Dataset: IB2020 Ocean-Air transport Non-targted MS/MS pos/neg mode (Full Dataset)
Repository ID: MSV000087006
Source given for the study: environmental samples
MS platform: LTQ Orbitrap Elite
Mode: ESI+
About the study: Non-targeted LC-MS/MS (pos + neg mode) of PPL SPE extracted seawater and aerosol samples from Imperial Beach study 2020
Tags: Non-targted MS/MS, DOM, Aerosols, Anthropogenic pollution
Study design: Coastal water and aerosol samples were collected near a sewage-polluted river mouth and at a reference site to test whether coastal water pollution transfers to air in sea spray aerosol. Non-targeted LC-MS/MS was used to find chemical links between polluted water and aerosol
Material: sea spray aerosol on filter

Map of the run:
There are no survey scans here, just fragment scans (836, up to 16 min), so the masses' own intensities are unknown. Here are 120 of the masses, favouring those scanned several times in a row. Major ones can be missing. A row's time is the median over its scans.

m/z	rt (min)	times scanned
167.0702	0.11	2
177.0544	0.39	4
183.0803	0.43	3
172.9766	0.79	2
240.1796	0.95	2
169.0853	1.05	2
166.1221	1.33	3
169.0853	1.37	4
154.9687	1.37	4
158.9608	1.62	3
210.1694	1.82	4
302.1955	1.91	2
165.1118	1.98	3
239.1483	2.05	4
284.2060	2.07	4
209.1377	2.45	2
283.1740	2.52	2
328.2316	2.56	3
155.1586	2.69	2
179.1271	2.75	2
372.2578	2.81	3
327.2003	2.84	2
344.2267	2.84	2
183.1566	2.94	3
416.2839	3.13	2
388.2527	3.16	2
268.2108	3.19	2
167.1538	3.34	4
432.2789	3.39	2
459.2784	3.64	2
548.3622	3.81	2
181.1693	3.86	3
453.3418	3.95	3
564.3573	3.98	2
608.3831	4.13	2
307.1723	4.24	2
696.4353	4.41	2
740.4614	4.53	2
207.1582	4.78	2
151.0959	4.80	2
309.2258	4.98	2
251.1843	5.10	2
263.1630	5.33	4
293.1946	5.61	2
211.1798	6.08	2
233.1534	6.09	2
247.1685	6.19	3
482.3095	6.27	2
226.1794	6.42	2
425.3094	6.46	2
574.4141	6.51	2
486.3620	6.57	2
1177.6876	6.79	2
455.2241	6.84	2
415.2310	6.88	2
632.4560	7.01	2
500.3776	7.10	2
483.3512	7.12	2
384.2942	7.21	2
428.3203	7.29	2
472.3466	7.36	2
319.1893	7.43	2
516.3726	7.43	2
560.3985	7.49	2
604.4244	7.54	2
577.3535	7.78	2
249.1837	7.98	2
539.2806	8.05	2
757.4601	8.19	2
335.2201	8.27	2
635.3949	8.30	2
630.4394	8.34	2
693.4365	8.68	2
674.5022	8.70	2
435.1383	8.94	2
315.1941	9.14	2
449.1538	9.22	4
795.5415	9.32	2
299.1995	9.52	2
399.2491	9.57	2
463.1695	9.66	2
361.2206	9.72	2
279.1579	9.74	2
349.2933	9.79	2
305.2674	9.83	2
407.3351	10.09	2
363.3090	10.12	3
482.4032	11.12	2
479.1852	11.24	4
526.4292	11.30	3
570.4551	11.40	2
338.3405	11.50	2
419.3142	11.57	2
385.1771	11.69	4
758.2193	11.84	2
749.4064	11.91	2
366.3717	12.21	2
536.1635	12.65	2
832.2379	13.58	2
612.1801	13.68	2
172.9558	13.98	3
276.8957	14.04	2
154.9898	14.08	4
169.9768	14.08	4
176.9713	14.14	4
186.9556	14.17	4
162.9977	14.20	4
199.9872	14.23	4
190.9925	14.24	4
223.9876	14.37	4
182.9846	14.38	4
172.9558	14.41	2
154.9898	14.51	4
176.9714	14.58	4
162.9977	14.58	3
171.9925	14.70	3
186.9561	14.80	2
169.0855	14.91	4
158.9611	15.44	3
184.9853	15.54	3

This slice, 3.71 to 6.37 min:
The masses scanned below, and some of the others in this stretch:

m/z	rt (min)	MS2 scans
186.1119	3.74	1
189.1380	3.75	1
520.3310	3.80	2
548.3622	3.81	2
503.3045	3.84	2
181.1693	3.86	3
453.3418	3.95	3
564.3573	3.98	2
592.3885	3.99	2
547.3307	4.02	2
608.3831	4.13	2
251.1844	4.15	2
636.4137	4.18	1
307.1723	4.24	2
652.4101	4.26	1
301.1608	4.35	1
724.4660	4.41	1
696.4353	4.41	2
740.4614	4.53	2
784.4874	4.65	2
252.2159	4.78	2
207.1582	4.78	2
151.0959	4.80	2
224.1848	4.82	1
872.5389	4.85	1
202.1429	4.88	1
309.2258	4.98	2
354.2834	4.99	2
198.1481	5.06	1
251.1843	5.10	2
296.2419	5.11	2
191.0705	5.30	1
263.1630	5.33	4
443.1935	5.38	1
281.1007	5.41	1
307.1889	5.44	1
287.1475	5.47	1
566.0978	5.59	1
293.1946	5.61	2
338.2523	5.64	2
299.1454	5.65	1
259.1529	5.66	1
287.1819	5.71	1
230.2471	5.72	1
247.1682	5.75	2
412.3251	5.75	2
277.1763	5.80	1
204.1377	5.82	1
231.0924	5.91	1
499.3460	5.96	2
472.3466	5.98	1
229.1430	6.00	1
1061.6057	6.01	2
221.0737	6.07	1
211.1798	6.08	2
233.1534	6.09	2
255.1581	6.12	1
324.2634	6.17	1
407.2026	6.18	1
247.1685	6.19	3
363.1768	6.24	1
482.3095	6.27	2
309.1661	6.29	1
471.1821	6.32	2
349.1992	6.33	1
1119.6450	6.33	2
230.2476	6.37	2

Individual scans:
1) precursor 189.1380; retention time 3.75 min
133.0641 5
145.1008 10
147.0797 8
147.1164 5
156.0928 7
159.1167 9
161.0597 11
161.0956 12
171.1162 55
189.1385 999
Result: By mass alone: 147.1164 C11H15+, 145.1008 C11H13+. No confident formula. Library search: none.

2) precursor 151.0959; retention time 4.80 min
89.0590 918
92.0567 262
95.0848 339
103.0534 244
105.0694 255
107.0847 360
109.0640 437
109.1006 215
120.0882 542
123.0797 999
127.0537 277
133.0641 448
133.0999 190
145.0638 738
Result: Ion formula C6H15O4+; adduct and structure open. May be an in-source fragment.

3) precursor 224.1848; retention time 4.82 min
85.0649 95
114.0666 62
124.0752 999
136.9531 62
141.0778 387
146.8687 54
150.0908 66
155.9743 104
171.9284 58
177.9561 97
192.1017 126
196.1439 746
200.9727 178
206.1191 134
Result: Ion formula probably C10H26NO4+. This ion alone may not settle the call.

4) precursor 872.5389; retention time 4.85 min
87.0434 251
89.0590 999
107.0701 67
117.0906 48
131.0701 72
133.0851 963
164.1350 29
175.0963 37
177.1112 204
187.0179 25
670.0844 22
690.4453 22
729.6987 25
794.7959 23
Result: [M+NH4]+ of C38H78O20, probably OCCOCCOCCOCCOCCOCCOCCOCCOCCOCCOCCOCCOCCOCCOCCOCCOCCOCCOCCO. (p = 0.73). Likely class: Organooxygen compounds.
Peaks: m/z 87.0434 C4H7O2+; m/z 89.0590 C4H9O2+ (piece *CCOCCO); m/z 107.0701 C4H11O3+ (piece *OCCOCCO); m/z 117.0906 C6H13O2+; m/z 131.0701 C6H11O3+; m/z 133.0851 C6H13O3+ (piece *CCOCCOCCO); m/z 177.1112 C8H17O4+ (piece *CCOCCOCCOCCO)
Possible structures for C38H78O20 [M+NH4]+ (probability): OCCOCCOCCOCCOCCOCCOCCOCCOCCOCCOCCOCCOCCOCCOCCOCCOCCOCCOCCO: 0.73; something else: 0.27

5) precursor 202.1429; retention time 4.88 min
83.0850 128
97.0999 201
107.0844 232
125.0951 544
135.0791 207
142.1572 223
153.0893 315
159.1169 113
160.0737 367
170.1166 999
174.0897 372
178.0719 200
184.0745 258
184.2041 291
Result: Ion formula probably C10H20NO3+. (p = 0.51).
Peaks: m/z 83.0850 C6H11+; m/z 97.0999 C7H13+; m/z 107.0844 C8H11+; m/z 125.0951 C8H13O+ (C2H7NO2 lost); m/z 135.0791 C9H11O+; m/z 153.0893 C9H13O2+; m/z 170.1166 C9H16NO2+ (CH4O lost)

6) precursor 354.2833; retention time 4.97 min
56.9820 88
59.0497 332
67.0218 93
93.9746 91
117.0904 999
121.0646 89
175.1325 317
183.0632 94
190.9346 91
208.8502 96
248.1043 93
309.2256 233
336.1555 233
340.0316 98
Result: C17H40NO6+; most likely C17H36O6 as [M+NH4]+. No structure assigned. A better scan would help confirm this. (p = 0.88).
Peaks: m/z 59.0497 C3H7O+; m/z 117.0904 C6H13O2+; m/z 121.0646 C8H9O+; m/z 175.1325 C9H19O3+; m/z 309.2256 C15H33O6+ (C2H7N lost)
Possible structures for C17H36O6 [M+NH4]+ (probability): CCOCC(C)OCC(C)OCC(C)OCC(C)OCC(C)O: 0.15; CCOC(C)COC(C)COC(C)COC(C)COC(C)CO: 0.11; something else: 0.74

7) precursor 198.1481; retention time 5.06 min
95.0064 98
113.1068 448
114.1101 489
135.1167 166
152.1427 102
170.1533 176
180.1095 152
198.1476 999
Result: Ion formula C11H20NO2+; adduct and structure open. A better scan would help confirm this.

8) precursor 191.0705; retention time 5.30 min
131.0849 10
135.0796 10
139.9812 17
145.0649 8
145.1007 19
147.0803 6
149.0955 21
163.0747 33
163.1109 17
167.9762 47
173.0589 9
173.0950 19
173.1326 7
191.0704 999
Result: Losses from the precursor: H2O to 173.0589, CO to 163.0747, CO2 to 147.0803, CH2O2 to 145.0649. By mass alone: 135.0796 C9H11O+, 131.0849 C10H11+. No confident formula. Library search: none.

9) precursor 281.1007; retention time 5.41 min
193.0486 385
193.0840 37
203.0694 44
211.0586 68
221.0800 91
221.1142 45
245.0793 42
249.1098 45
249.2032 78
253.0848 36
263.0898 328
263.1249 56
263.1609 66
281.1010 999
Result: C14H17O6+; most likely C14H16O6 as [M+H]+. No structure assigned. (p = 0.77).
Peaks: m/z 193.0486 C10H9O4+ (C4H8O2 lost); m/z 193.0840 C11H13O3+ (C3H4O3 lost); m/z 203.0694 C12H11O3+ (C2H6O3 lost); m/z 211.0586 C10H11O5+ (C4H6O lost); m/z 221.0800 C12H13O4+ (C2H4O2 lost); m/z 245.0793 C14H13O4+ (2 H2O lost); m/z 263.0898 C14H15O5+ (H2O lost); m/z 281.1010 precursor

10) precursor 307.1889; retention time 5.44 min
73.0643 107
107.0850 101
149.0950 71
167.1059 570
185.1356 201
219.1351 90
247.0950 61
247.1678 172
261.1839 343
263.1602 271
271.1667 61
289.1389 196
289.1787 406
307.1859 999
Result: C18H27O4+; most likely C18H26O4 as [M+H]+. No structure assigned. (p = 0.75).
Peaks: m/z 73.0643 C4H9O+; m/z 107.0850 C8H11+; m/z 149.0950 C10H13O+; m/z 167.1059 C10H15O2+; m/z 247.1678 C16H23O2+ (C2H4O2 lost); m/z 261.1839 C17H25O2+ (CH2O2 lost); m/z 289.1787 C18H25O3+ (H2O lost); m/z 307.1859 precursor

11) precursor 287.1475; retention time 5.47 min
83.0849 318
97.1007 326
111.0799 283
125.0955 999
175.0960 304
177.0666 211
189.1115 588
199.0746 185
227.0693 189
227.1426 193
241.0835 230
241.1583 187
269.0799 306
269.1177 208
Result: Ion formula probably C14H23O6+. (p = 0.80).
Peaks: m/z 83.0849 C6H11+; m/z 97.1007 C7H13+; m/z 111.0799 C7H11O+; m/z 125.0955 C8H13O+; m/z 175.0960 C8H15O4+; m/z 189.1115 C9H17O4+ (C5H6O2 lost); m/z 199.0746 C13H11O2+

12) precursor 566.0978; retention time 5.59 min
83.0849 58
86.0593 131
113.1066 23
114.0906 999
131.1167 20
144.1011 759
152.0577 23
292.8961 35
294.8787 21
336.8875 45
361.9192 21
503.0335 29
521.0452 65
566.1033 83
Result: By mass alone: 144.1011 C7H14NO2+, 114.0906 C6H12NO+, 86.0593 C4H8NO+, 83.0849 C6H11+. Candidate ion formulas, none certain: C17H26N3NaO15P+, score 0.09. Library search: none.

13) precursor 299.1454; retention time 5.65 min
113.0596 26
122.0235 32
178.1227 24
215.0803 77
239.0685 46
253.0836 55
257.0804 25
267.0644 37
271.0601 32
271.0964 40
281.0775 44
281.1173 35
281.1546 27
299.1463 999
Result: By mass alone: 113.0596 C6H9O2+. No confident formula. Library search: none.

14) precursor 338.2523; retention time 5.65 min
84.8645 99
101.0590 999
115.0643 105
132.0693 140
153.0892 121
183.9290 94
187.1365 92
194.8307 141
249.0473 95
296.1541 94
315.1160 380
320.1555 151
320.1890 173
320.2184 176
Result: Ion formula probably C16H36NO6+. This ion alone may not settle the call.

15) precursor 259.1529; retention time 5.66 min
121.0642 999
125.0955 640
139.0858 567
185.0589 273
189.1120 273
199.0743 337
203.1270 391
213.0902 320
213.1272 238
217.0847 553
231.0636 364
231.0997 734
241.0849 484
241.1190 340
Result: Ion formula C13H23O5+; adduct and structure open. A better scan would help confirm this.

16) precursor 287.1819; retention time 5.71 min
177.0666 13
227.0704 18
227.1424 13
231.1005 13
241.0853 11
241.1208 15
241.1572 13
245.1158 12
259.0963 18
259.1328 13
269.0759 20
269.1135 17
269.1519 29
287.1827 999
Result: Ion formula probably C13H28NaO5+. This ion alone may not settle the call.

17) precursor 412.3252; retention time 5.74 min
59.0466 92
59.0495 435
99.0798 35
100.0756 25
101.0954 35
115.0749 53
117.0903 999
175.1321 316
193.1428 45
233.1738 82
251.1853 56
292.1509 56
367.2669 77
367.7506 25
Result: C20H46NO7+; most likely C20H42O7 as [M+NH4]+. No structure assigned. (p = 0.86).
Peaks: m/z 59.0495 C3H7O+; m/z 115.0749 C6H11O2+; m/z 117.0903 C6H13O2+; m/z 175.1321 C9H19O3+; m/z 193.1428 C9H21O4+; m/z 367.2669 C18H39O7+ (C2H7N lost)
Possible structures for C20H42O7 [M+NH4]+ (probability): CCOC(C)COC(C)COC(C)COC(C)COC(C)COC(C)CO: 0.34; CCOCC(C)OCC(C)OCC(C)OCC(C)OCC(C)OCC(C)O: 0.25; something else: 0.41

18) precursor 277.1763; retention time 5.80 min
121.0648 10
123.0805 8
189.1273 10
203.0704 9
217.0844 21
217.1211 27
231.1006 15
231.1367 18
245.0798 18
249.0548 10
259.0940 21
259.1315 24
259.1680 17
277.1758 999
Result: Ion formula probably C15H26NaO3+. This ion alone may not settle the call.

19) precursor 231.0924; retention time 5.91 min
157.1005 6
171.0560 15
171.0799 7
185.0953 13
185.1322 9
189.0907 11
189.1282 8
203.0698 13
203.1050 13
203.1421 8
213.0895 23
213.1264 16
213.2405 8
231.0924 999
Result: By mass alone: 157.1005 C12H13+. No confident formula. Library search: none.

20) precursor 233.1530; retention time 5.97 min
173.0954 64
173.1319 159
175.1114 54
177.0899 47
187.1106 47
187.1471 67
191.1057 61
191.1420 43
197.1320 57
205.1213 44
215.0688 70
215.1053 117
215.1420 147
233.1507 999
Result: Losses from the precursor: H2O to 215.1420, C3H6 to 191.1057, CH2O2 to 187.1471, C2H4O2 to 173.1319. By mass alone: 173.1319 C13H17+. No confident formula. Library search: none.

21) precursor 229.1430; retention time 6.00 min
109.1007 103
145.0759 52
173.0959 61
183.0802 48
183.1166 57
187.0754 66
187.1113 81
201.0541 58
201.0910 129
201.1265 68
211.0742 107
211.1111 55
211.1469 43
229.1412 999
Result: Ion formula probably C12H21O4+. A better scan would help confirm this.

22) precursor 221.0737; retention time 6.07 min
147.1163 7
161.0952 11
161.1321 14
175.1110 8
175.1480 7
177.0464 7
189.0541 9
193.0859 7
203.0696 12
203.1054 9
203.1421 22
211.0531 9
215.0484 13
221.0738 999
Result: No confident formula. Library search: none.

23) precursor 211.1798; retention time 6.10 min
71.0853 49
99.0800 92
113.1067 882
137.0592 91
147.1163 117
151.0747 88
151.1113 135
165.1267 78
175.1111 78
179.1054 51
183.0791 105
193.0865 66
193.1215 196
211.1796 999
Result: C12H23N2O+; most likely C12H22N2O as [M+H]+. No structure assigned. (p = 0.87).
Peaks: m/z 71.0853 C5H11+; m/z 99.0800 C6H11O+; m/z 113.1067 C6H13N2+ (C6H10O lost); m/z 147.1163 C11H15+; m/z 151.1113 C10H15O+ (C2H8N2 lost); m/z 165.1267 C11H17O+ (CH6N2 lost); m/z 211.1796 precursor
Possible structures for C12H22N2O [M+H]+ (probability): N-(5-cyanopentyl)hexanamide, CCCCCC(=O)NCCCCCC#N: 0.28; CC(C)(C)CC(=O)N1CCC2CNCC21: 0.05; something else: 0.67

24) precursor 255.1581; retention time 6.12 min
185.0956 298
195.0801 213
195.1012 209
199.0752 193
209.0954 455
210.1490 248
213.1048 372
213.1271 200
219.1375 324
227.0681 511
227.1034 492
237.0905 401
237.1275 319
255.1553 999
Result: Ion formula C14H23O4+; adduct and structure open. A better scan would help confirm this.

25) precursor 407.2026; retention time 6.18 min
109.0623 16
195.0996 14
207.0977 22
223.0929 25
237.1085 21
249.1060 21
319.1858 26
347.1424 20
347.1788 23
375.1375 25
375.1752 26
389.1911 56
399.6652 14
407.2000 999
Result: Ion formula probably C20H32NaO7+.

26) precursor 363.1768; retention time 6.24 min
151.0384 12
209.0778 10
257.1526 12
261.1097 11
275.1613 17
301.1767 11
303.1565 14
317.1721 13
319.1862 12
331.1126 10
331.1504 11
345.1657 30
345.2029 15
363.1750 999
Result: Ion formula probably C18H28NaO6+. (p = 0.59).
Peaks: m/z 151.0384 C8H7O3+; m/z 209.0778 C9H14NaO4+; m/z 257.1526 C17H21O2+; m/z 275.1613 C15H24NaO3+ (C3H4O3 lost); m/z 301.1767 C17H26NaO3+ (CH2O3 lost); m/z 319.1862 C17H28NaO4+ (CO2 lost); m/z 331.1504 C17H24NaO5+ (CH4O lost); m/z 345.1657 C18H26NaO5+ (H2O lost); m/z 363.1750 precursor

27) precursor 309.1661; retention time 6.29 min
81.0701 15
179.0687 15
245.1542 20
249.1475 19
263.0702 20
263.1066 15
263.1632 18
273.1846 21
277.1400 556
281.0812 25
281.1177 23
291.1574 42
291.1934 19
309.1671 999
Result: Ion formula probably C15H26NaO5+. A better scan would help confirm this. (p = 0.68).
Peaks: m/z 277.1400 C14H22NaO4+ (CH4O lost); m/z 309.1671 precursor

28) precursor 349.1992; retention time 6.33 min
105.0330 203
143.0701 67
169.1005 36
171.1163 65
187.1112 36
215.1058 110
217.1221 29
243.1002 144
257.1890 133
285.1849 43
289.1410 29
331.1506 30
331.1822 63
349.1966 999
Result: Candidate ion formulas, none certain: C20H29O5+, score 0.60. Top candidate: [M+H]+ of C20H28O5. If C20H29O5+: fragment formulas: 257.1890 C18H25O+, 217.1221 C14H17O2+, 215.1058 C14H15O2+, 187.1112 C13H15O+, 171.1163 C13H15+, 169.1005 C13H13+, 143.0701 C7H11O3+, 105.0330 C7H5O+. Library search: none.

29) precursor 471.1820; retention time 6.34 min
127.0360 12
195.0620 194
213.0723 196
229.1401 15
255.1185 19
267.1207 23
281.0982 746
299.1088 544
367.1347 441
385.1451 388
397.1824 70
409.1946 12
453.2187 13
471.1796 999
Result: [M+Na]+ of C20H32O11, probably CC(O)CC(=O)OC(C)CC(=O)OC(C)CC(=O)OC(C)CC(=O)OC(C)CC(=O)O. (p = 0.78).
Peaks: m/z 195.0620 C8H12NaO4+; m/z 213.0723 C8H14NaO5+; m/z 281.0982 C12H18NaO6+; m/z 299.1088 C12H20NaO7+; m/z 367.1347 C16H24NaO8+; m/z 385.1451 C16H26NaO9+ (C4H6O2 lost); m/z 397.1824 C18H30NaO8+ (C2H2O3 lost); m/z 471.1796 precursor
Possible structures for C20H32O11 [M+Na]+ (probability): CC(O)CC(=O)OC(C)CC(=O)OC(C)CC(=O)OC(C)CC(=O)OC(C)CC(=O)O: 0.78; something else: 0.22

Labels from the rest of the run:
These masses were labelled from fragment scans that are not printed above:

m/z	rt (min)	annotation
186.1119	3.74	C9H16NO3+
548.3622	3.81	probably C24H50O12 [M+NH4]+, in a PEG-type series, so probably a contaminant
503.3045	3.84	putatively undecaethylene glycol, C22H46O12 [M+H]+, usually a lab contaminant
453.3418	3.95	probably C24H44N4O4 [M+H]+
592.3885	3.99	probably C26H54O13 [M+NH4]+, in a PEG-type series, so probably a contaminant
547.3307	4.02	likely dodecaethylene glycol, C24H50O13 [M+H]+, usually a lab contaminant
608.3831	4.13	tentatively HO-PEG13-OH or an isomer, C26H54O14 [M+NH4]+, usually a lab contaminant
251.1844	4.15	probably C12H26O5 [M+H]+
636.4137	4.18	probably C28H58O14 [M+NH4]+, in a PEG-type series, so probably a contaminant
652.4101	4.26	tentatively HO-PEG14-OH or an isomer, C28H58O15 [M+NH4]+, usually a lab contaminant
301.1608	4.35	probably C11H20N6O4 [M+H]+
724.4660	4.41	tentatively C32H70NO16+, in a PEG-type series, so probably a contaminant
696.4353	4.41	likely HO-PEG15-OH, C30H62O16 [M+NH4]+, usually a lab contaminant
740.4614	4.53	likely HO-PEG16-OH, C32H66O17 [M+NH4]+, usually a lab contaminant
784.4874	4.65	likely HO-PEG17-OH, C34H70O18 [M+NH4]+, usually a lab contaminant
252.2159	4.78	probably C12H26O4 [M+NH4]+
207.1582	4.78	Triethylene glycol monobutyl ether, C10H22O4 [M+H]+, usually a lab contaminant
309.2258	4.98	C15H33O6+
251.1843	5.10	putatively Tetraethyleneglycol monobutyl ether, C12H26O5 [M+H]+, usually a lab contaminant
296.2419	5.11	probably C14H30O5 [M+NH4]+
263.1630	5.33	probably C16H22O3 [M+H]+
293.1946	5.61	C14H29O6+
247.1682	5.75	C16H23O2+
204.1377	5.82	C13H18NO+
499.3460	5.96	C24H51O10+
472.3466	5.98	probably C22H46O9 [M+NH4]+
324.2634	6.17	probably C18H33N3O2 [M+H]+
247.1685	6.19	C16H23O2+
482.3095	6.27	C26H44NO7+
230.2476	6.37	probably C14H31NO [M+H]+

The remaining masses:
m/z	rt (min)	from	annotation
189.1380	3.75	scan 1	unassigned
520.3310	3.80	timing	probably [M+NH4]+ of the molecule that gives 503.3045 (putatively undecaethylene glycol), usually a lab contaminant
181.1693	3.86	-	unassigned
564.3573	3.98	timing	probably [M+NH4]+ of the molecule that gives 547.3307 (likely dodecaethylene glycol), usually a lab contaminant
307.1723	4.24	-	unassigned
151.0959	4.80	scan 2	probably C6H15O4+
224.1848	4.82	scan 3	tentatively C10H26NO4+
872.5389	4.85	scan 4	likely OCCOCCOCCOCCOCCOCCOCCOCCOCCOCCOCCOCCOCCOCCOCCOCCOCCOCCOCCO, C38H78O20 [M+NH4]+, usually a lab contaminant
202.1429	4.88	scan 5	tentatively C10H20NO3+
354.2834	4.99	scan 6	probably C17H36O6 [M+NH4]+
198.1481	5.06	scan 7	probably C11H20NO2+
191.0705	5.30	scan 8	unassigned
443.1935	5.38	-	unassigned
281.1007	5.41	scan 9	probably C14H16O6 [M+H]+
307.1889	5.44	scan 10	probably C18H26O4 [M+H]+
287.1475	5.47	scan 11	tentatively C14H23O6+
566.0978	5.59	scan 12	unassigned
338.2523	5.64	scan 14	tentatively C16H36NO6+
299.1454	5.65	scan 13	unassigned
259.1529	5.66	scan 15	probably C13H23O5+
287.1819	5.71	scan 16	tentatively C13H28NaO5+
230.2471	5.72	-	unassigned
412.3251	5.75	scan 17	probably C20H42O7 [M+NH4]+
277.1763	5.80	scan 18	tentatively C15H26NaO3+
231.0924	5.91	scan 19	unassigned
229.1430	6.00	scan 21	tentatively C12H21O4+
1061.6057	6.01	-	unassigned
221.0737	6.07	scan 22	unassigned
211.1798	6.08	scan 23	probably C12H22N2O [M+H]+
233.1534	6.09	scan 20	unassigned
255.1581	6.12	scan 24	probably C14H23O4+
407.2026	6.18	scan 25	tentatively C20H32NaO7+
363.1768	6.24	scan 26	tentatively C18H28NaO6+
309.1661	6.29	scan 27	tentatively C15H26NaO5+
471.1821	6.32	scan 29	likely CC(O)CC(=O)OC(C)CC(=O)OC(C)CC(=O)OC(C)CC(=O)OC(C)CC(=O)O, C20H32O11 [M+Na]+
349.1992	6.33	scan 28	unassigned
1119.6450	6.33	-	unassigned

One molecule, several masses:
- At 3.84 min, 2 masses probably come from one molecule, putatively undecaethylene glycol (C22H46O12), usually a lab contaminant: 503.3045 [M+H]+ and 520.3310 [M+NH4]+.
- At 4.02 min, 2 masses probably come from one molecule, likely dodecaethylene glycol (C24H50O13), usually a lab contaminant: 547.3307 [M+H]+ and 564.3573 [M+NH4]+.